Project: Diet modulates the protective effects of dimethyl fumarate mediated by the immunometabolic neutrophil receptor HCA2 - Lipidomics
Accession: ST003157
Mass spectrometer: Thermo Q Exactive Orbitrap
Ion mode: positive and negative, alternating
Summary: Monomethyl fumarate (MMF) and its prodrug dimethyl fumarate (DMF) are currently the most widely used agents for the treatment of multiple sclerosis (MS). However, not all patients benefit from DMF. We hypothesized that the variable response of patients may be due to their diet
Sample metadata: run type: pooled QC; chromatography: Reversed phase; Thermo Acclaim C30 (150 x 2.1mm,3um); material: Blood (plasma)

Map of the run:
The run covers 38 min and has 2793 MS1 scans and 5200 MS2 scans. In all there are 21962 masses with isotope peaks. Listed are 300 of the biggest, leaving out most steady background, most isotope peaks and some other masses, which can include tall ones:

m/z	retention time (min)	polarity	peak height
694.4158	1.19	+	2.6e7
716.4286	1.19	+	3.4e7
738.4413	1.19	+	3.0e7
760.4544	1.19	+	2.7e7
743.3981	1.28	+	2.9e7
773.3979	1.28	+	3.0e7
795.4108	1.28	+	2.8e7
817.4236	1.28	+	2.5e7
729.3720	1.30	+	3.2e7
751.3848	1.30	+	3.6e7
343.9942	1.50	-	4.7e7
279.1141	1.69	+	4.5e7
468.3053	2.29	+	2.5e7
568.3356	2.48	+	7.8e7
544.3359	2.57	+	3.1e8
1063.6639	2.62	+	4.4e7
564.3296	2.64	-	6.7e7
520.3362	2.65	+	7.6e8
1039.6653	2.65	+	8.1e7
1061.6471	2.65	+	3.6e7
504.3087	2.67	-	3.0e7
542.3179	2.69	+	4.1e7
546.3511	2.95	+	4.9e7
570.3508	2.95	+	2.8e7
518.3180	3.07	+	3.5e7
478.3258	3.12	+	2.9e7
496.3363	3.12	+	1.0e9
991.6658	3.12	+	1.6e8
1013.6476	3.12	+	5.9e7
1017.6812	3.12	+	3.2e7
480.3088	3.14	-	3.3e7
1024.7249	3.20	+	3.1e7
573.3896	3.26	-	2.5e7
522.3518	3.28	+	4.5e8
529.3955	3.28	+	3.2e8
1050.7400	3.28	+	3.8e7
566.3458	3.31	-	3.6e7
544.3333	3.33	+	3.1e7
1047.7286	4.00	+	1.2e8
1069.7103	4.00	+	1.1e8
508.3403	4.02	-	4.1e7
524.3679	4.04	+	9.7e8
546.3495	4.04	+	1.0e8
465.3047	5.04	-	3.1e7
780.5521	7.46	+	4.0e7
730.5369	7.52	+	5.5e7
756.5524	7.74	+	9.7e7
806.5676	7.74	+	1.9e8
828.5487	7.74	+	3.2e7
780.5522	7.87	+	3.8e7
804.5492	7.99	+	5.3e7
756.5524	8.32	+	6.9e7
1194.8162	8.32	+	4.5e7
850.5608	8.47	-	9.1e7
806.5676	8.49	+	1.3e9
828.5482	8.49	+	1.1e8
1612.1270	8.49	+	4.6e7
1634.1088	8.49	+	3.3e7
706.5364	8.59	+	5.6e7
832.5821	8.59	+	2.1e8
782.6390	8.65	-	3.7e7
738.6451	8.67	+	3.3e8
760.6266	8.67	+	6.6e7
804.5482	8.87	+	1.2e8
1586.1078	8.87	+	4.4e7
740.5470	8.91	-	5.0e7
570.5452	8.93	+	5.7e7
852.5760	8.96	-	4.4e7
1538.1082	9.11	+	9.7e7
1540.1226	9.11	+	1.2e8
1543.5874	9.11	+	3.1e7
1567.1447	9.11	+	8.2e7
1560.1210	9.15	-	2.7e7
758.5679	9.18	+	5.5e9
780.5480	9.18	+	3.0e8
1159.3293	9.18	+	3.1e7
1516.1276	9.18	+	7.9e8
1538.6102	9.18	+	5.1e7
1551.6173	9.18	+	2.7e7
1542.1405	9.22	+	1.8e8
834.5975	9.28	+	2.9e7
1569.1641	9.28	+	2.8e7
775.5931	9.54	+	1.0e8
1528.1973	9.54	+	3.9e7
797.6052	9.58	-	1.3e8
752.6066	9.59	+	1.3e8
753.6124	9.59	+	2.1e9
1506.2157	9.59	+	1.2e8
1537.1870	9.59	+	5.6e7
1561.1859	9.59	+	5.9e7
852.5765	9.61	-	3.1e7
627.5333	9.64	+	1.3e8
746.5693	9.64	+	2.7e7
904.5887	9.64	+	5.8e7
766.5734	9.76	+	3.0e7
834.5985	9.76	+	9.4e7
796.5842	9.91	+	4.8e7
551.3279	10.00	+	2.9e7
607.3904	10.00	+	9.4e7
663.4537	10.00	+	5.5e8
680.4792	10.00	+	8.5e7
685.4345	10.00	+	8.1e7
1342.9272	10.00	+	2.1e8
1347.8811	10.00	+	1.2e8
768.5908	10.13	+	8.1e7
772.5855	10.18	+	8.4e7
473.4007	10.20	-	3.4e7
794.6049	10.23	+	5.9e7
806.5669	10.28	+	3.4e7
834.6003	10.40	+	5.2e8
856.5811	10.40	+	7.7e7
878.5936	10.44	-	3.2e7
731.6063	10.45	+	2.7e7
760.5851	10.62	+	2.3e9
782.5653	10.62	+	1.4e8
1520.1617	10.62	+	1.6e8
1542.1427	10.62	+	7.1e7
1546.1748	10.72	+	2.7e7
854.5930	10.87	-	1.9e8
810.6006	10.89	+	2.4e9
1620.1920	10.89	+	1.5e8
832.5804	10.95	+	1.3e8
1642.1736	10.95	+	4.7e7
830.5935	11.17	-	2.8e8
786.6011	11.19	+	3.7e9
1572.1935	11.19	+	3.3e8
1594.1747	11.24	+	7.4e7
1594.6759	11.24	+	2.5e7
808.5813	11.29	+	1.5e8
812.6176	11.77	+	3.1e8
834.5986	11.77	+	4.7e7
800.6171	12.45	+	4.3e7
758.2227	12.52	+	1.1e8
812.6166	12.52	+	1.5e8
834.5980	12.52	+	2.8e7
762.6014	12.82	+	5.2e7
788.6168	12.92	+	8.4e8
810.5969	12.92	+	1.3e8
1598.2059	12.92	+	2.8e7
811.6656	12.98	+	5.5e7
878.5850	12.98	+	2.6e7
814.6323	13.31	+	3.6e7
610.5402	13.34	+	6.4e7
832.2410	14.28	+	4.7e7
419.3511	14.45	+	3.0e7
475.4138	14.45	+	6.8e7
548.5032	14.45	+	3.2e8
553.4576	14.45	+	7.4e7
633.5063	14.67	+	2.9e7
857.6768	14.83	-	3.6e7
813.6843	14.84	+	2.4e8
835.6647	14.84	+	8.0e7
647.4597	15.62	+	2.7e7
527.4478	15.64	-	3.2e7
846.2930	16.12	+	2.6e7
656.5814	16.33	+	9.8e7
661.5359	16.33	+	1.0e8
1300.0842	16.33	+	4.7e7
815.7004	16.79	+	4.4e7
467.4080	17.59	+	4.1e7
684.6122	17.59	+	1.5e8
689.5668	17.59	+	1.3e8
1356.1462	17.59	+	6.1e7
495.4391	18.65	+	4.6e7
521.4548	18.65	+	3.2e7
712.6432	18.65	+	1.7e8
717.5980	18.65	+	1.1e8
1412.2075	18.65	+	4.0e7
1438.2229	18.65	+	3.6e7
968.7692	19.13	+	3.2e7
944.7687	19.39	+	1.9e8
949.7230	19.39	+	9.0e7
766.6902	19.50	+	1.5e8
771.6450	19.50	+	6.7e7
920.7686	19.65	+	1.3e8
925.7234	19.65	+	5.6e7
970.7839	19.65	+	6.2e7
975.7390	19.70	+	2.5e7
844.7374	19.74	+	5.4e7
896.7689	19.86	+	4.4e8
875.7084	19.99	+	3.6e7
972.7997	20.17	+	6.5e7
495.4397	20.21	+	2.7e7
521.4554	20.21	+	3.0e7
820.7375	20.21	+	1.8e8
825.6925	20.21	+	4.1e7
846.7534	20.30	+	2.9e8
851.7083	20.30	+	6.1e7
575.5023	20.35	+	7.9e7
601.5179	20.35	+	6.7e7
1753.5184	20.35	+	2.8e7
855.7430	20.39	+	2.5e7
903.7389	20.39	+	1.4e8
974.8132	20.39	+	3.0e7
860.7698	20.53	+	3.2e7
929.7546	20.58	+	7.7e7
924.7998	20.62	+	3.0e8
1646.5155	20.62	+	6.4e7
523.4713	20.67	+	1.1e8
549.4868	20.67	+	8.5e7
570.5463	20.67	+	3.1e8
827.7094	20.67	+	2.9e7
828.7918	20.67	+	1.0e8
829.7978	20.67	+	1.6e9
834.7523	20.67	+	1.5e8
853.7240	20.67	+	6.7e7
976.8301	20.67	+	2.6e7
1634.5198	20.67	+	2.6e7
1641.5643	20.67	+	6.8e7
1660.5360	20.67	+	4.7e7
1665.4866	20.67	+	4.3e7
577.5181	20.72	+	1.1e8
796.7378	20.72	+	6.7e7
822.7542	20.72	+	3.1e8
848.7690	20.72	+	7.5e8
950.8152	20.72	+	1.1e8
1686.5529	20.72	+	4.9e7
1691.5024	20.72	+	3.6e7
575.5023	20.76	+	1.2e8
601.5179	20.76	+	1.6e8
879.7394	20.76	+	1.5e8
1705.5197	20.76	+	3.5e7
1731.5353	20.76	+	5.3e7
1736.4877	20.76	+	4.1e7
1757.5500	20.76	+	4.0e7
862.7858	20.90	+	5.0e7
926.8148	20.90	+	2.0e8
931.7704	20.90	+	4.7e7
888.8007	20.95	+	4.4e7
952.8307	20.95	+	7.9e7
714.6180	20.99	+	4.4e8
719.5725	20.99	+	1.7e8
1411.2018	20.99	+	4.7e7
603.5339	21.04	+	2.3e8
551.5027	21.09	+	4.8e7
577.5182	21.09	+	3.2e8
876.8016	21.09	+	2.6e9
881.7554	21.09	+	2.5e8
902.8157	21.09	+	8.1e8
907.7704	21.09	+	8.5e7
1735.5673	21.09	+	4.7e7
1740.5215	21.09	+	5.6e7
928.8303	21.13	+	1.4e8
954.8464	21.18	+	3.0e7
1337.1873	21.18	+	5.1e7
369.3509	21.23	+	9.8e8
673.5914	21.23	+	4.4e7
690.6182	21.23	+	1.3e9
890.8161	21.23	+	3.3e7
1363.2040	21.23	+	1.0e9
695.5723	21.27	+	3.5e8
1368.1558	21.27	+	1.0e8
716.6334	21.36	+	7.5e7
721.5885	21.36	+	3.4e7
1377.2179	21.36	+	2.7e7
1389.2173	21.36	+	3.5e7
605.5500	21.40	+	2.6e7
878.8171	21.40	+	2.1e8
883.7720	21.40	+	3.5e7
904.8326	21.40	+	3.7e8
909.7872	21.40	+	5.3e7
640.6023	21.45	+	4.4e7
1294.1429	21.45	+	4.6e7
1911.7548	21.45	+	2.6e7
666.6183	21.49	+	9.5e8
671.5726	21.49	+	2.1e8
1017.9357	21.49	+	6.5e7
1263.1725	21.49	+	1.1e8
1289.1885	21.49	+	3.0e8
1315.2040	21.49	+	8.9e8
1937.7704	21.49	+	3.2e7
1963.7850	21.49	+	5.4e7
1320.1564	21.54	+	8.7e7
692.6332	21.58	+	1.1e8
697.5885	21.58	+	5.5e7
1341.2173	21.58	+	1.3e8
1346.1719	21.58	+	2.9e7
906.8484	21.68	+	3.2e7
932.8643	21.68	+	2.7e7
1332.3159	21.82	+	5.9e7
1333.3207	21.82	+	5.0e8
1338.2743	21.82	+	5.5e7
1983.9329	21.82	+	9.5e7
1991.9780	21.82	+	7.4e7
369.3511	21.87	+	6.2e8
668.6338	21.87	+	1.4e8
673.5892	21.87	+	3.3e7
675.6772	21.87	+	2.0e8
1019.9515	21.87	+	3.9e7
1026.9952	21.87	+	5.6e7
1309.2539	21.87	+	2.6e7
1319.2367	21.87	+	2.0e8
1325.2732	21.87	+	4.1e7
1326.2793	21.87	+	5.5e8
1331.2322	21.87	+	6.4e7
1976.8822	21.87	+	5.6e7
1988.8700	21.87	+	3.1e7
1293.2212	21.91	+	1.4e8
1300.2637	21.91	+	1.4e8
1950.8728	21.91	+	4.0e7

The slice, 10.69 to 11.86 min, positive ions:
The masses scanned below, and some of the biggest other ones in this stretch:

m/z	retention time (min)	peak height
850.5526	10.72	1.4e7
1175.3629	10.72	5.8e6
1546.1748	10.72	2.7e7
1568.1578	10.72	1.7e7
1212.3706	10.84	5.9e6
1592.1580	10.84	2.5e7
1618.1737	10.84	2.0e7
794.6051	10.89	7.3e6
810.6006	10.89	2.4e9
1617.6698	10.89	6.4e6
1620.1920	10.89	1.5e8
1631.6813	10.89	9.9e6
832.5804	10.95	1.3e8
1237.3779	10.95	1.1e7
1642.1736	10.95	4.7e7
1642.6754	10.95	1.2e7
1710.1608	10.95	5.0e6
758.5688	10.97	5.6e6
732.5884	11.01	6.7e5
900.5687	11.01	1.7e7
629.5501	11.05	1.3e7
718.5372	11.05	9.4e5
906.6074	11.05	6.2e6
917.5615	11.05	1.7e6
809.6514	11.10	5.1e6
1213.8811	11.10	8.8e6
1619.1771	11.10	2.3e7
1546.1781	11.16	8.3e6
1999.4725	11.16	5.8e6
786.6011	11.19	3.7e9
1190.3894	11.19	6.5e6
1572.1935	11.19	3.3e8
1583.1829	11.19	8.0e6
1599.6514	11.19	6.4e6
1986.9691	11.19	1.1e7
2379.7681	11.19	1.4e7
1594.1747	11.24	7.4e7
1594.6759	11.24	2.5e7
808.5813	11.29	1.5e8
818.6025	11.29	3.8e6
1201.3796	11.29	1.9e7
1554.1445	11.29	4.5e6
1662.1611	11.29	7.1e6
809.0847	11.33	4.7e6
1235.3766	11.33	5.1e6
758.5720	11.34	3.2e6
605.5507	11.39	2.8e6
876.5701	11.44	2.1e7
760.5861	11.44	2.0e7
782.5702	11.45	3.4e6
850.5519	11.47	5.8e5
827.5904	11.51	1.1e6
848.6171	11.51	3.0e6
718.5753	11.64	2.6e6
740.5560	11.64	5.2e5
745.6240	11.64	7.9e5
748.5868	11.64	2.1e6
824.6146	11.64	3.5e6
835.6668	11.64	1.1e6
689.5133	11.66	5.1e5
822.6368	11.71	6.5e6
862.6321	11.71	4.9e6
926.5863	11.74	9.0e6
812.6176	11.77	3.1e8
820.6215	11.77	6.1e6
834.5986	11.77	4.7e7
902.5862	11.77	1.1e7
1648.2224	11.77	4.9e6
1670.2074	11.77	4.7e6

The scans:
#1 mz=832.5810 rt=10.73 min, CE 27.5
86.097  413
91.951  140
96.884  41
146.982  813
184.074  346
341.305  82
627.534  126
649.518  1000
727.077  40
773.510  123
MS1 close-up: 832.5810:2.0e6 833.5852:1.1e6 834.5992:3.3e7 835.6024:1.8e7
Ion C46H84NNaO8P+, likely [M+Na]+ of C46H84NO8P; structure open. Confidence 0.96.
Annotated peaks:
773.510 C43H75NaO8P+ (loss of C3H9N)
341.305 C21H41O3+
146.982 C2H5NaO4P+
86.097 C5H12N+

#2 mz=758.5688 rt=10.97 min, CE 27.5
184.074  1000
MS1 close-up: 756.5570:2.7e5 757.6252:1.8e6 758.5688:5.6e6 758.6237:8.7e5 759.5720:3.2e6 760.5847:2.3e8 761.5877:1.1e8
Level 3: PC 34:2 | C42H80NO8P | [M+H]+. Only the total of carbons and double bonds is known.
Annotated peaks:
184.074 C5H15NO4P+

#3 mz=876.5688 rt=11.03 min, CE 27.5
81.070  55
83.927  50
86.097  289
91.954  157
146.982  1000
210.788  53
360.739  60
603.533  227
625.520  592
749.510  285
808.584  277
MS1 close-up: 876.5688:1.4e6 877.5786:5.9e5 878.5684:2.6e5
Not annotated.

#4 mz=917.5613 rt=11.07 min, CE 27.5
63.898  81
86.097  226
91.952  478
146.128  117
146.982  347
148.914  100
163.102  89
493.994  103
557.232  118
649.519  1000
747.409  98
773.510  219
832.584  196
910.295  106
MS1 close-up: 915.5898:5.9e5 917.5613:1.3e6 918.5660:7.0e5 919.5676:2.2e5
No annotation.

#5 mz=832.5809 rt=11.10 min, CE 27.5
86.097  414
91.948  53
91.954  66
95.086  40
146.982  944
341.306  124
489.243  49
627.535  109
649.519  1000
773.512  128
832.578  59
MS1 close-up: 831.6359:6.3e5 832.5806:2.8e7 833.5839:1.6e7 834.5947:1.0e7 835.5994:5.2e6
Ion formula C46H84NNaO8P+; adduct and structure open. Confidence 0.97.
Annotated peaks:
832.578 C46H84NNaO8P+ precursor
773.512 C43H75NaO8P+ (loss of C3H9N)
341.306 C21H41O3+
146.982 C2H5NaO4P+
95.086 C7H11+
86.097 C5H12N+

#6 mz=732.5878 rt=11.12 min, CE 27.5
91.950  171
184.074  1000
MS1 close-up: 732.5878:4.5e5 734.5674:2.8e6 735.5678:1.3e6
Level 3: PC O-33:1 | C41H82NO7P | [M+H]+.
Annotated peaks:
184.074 C5H15NO4P+

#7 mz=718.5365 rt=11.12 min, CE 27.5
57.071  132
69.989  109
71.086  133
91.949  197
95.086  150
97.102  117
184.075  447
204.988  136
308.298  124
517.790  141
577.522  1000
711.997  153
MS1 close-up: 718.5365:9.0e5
Ion formula C39H77NO8P+; adduct and structure open. Confidence 0.99. Class: Glycerophospholipids.
Annotated peaks:
577.522 C37H69O4+ (loss of C2H8NO4P)
308.298 C20H38NO+
97.102 C7H13+
95.086 C7H11+
71.086 C5H11+
57.071 C4H9+

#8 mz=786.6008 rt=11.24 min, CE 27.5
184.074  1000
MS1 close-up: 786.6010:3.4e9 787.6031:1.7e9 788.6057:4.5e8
Ion formula C44H85NO8P+; adduct and structure open. Confidence 1.00. Class: Glycerophospholipids.
Annotated peaks:
184.074 C5H15NO4P+

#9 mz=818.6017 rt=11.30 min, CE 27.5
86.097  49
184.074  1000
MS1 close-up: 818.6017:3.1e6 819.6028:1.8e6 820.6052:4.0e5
ether phosphatidylcholine; PC O-40:7; C48H84NO7P; [M+H]+.
Annotated peaks:
184.074 C5H15NO4P+
86.097 C5H12N+

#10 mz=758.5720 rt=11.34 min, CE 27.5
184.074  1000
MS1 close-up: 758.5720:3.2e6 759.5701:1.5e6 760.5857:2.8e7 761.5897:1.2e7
Fragments are those of a phosphatidylcholine. Mass fits PC 34:2, C42H80NO8P, as [M+H]+.
Annotated peaks:
184.074 C5H15NO4P+

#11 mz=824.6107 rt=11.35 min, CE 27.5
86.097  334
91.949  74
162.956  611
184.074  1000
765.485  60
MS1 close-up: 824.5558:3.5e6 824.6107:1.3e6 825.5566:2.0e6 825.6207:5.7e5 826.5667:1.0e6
Ion C47H87NO8P+, likely [M+H]+ of C47H86NO8P; structure open. Confidence 0.95.
Annotated peaks:
184.074 C5H15NO4P+
86.097 C5H12N+

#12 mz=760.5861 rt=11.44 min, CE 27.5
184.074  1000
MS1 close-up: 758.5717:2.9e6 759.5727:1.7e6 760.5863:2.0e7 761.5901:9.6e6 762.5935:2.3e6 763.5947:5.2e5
Ion C42H83NO8P+, likely [M+H]+ of C42H82NO8P; structure open. Confidence 0.94.
Annotated peaks:
184.074 C5H15NO4P+

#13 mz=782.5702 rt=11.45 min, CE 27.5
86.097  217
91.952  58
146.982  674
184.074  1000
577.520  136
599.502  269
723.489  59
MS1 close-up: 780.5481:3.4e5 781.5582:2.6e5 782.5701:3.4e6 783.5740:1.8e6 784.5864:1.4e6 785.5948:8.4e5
Ion formula C42H82NNaO8P+; adduct and structure open. Confidence 0.95.
Annotated peaks:
146.982 C2H5NaO4P+
86.097 C5H12N+

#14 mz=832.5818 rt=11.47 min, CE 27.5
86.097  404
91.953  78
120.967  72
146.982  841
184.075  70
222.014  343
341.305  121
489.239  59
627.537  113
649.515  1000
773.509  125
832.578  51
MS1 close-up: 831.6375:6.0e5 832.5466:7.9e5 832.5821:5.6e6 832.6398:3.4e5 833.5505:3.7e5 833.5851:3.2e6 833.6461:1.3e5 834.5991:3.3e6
Ion C46H84NNaO8P+, likely [M+Na]+ of C46H84NO8P; structure open. Confidence 0.93.
Annotated peaks:
832.578 C46H84NNaO8P+ precursor
773.509 C43H75NaO8P+ (loss of C3H9N)
489.239 C25H39NaO6P+
341.305 C21H41O3+
222.014 C4H10NNaO6P+
146.982 C2H5NaO4P+
86.097 C5H12N+

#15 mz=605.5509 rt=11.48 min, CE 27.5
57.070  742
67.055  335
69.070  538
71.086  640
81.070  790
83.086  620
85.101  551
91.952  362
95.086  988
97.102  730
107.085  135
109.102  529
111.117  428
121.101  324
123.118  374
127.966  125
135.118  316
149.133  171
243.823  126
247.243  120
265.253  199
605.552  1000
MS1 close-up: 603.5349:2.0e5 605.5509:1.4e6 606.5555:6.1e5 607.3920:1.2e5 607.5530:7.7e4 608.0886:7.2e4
Ion C39H73O4+, likely [M+H-H2O]+ of C39H74O5; structure open. Confidence 0.94.
Annotated peaks:
605.552 C39H73O4+ precursor
265.253 C18H33O+
247.243 C18H31+
149.133 C11H17+
135.118 C10H15+
123.118 C9H15+
121.101 C9H13+
111.117 C8H15+
109.102 C8H13+
107.085 C8H11+
97.102 C7H13+
95.086 C7H11+
85.101 C6H13+
83.086 C6H11+
81.070 C6H9+
71.086 C5H11+
69.070 C5H9+
67.055 C5H7+
57.070 C4H9+

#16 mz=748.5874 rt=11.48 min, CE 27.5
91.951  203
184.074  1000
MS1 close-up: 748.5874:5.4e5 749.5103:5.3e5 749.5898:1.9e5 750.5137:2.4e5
[M+H]+ of PC 33:0, C41H82NO8P (rule-based lipid annotation).
Annotated peaks:
184.074 C5H15NO4P+

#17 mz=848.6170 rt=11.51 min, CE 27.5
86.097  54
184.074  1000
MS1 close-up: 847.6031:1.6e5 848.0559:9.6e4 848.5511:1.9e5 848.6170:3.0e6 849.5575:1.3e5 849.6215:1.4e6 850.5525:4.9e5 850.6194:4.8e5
Ion formula C49H87NO8P+; adduct and structure open. Confidence 0.99.
Annotated peaks:
184.074 C5H15NO4P+
86.097 C5H12N+

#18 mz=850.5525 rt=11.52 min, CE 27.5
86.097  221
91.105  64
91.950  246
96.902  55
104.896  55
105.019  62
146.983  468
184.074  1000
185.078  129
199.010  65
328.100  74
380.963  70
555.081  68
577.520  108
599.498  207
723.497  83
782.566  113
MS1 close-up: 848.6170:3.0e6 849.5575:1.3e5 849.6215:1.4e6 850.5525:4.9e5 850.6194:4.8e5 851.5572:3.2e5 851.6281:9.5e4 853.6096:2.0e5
Unknown.

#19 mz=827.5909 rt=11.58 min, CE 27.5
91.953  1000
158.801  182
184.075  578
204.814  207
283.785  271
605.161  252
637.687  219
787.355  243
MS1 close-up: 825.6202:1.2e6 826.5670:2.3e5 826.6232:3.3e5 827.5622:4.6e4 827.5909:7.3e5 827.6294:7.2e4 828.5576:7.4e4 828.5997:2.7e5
Ion formula probably C45H84N2O9P+. Some main peaks are unassigned, so the spectrum may be mixed.

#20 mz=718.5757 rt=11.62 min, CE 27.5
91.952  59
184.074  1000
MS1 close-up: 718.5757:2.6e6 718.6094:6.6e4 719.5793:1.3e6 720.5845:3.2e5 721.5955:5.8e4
[M+H]+ of PC O-32:1, C40H80NO7P. Confidence 0.92.
Annotated peaks:
184.074 C5H15NO4P+

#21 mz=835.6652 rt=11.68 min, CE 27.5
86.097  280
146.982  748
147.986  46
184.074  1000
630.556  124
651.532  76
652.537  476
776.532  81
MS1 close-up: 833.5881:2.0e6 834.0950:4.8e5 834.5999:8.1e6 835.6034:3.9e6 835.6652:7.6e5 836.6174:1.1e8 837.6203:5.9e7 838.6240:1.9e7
Likely the lipid SM 44:5;O2 (C49H91N2O6P, [M+H]+). The spectrum may be mixed.

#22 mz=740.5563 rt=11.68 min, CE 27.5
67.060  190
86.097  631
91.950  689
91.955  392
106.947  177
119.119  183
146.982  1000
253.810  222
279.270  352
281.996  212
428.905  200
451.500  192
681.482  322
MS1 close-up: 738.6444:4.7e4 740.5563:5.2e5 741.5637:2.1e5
Appears at about the same time as scan 20, and together they fit one molecule, C40H80NO7P, as [M+H]+ there and [M+Na]+ here. The ion is then C40H80NNaO7P+.

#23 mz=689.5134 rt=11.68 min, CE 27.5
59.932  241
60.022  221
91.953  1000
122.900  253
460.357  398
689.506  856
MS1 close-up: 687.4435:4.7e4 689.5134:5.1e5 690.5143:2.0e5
Likely inorganic or metal-containing ion. Confidence 0.65.

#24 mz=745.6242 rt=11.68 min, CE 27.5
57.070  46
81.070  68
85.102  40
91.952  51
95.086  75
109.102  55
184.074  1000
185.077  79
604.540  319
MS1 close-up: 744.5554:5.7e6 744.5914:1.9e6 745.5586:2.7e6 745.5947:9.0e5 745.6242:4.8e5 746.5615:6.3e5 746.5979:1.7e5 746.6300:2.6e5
Ion C42H86N2O6P+, likely [M+H]+ of C42H85N2O6P; structure open. Confidence 0.78. The spectrum may be mixed.
Annotated peaks:
184.074 C5H15NO4P+
109.102 C8H13+
95.086 C7H11+
85.102 C6H13+
81.070 C6H9+
57.070 C4H9+

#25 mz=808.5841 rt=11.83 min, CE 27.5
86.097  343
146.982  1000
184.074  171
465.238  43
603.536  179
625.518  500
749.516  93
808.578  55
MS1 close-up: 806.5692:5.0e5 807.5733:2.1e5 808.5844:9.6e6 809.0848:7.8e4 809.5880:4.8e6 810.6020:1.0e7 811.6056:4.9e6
Ion formula probably C44H84NNaO8P+. Confidence 0.77. Class: Glycerophospholipids.
Annotated peaks:
808.578 C44H84NNaO8P+ precursor
749.516 C41H75NaO8P+ (loss of C3H9N)
465.238 C23H39NaO6P+
146.982 C2H5NaO4P+
86.097 C5H12N+

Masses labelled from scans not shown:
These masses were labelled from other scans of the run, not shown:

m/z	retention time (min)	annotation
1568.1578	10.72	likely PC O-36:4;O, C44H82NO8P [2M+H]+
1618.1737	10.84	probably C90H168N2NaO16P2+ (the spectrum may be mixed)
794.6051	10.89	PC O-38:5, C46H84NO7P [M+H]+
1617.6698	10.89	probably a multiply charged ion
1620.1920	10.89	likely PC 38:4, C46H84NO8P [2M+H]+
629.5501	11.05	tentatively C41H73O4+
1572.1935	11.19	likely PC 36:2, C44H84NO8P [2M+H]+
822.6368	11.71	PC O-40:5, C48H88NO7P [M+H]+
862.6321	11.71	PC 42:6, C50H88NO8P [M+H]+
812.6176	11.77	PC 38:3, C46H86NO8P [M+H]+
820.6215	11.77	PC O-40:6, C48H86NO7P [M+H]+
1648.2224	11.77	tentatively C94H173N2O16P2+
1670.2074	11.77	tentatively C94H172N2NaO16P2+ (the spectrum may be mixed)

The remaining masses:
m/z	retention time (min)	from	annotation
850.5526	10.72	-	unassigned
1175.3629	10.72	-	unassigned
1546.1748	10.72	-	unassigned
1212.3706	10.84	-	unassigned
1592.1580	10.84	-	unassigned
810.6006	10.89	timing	probably [M+H]+ of the molecule that gives 1620.1920 (likely PC 38:4)
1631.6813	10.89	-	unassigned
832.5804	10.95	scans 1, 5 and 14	probably C46H84NO8P [M+Na]+
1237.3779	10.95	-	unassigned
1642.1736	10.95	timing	probably [2M+Na]+ of the molecule that gives 1620.1920 (likely PC 38:4)
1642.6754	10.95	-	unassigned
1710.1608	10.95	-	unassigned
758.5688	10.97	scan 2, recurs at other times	PC 34:2, C42H80NO8P [M+H]+ (perhaps background, or a peak's tail)
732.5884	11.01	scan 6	PC O-33:1, C41H82NO7P [M+H]+
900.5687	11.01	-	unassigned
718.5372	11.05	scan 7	C39H77NO8P+
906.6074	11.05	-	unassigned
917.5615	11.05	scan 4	unassigned
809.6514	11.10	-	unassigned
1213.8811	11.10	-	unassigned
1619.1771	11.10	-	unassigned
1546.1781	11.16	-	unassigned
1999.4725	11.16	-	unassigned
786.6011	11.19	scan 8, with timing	probably [M+H]+ of the molecule that gives 1572.1935 (likely PC 36:2)
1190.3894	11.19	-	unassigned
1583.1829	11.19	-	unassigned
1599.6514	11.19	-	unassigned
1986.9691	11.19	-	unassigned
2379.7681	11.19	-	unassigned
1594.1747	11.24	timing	probably [2M+Na]+ of the molecule that gives 1572.1935 (likely PC 36:2)
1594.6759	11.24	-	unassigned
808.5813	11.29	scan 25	tentatively C44H84NNaO8P+
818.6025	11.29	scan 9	PC O-40:7, C48H84NO7P [M+H]+
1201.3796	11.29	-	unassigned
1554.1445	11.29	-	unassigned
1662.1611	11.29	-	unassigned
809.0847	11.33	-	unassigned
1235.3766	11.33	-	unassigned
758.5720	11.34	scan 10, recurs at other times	PC 34:2, C42H80NO8P [M+H]+ (perhaps background, or a peak's tail)
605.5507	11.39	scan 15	probably C39H74O5 [M+H-H2O]+
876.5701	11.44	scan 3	unassigned
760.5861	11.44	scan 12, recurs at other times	probably C42H82NO8P [M+H]+ (perhaps background, or a peak's tail)
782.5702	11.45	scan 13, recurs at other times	C42H82NNaO8P+ (perhaps background, or a peak's tail)
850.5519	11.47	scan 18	unassigned
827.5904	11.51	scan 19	tentatively C45H84N2O9P+ (the spectrum may be mixed)
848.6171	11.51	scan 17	C49H87NO8P+
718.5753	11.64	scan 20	PC O-32:1, C40H80NO7P [M+H]+
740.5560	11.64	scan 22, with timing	probably [M+Na]+ of the molecule that gives 718.5753 (PC O-32:1)
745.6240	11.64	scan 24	probably C42H85N2O6P [M+H]+ (the spectrum may be mixed)
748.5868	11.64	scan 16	PC 33:0, C41H82NO8P [M+H]+
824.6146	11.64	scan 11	probably C47H86NO8P [M+H]+
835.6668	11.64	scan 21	likely SM 44:5;O2, C49H91N2O6P [M+H]+ (the spectrum may be mixed)
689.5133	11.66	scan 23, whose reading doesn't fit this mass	unassigned
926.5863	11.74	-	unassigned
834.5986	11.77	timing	probably [M+Na]+ of the molecule that gives 812.6176 (PC 38:3)
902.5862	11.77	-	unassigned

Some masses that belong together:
- At 10.89 min, 3 masses probably come from one molecule, likely PC 38:4 (C46H84NO8P): 1620.1920 [2M+H]+, 810.6006 [M+H]+ and 1642.1736 [2M+Na]+.
- At 11.19 min, 3 masses probably come from one molecule, likely PC 36:2 (C44H84NO8P): 1572.1935 [2M+H]+, 786.6011 [M+H]+ and 1594.1747 [2M+Na]+.
- At 11.64 min, 2 masses probably come from one molecule, PC O-32:1 (C40H80NO7P): 718.5753 [M+H]+ and 740.5560 [M+Na]+.
- At 11.77 min, 2 masses probably come from one molecule, PC 38:3 (C46H86NO8P): 812.6176 [M+H]+ and 834.5986 [M+Na]+.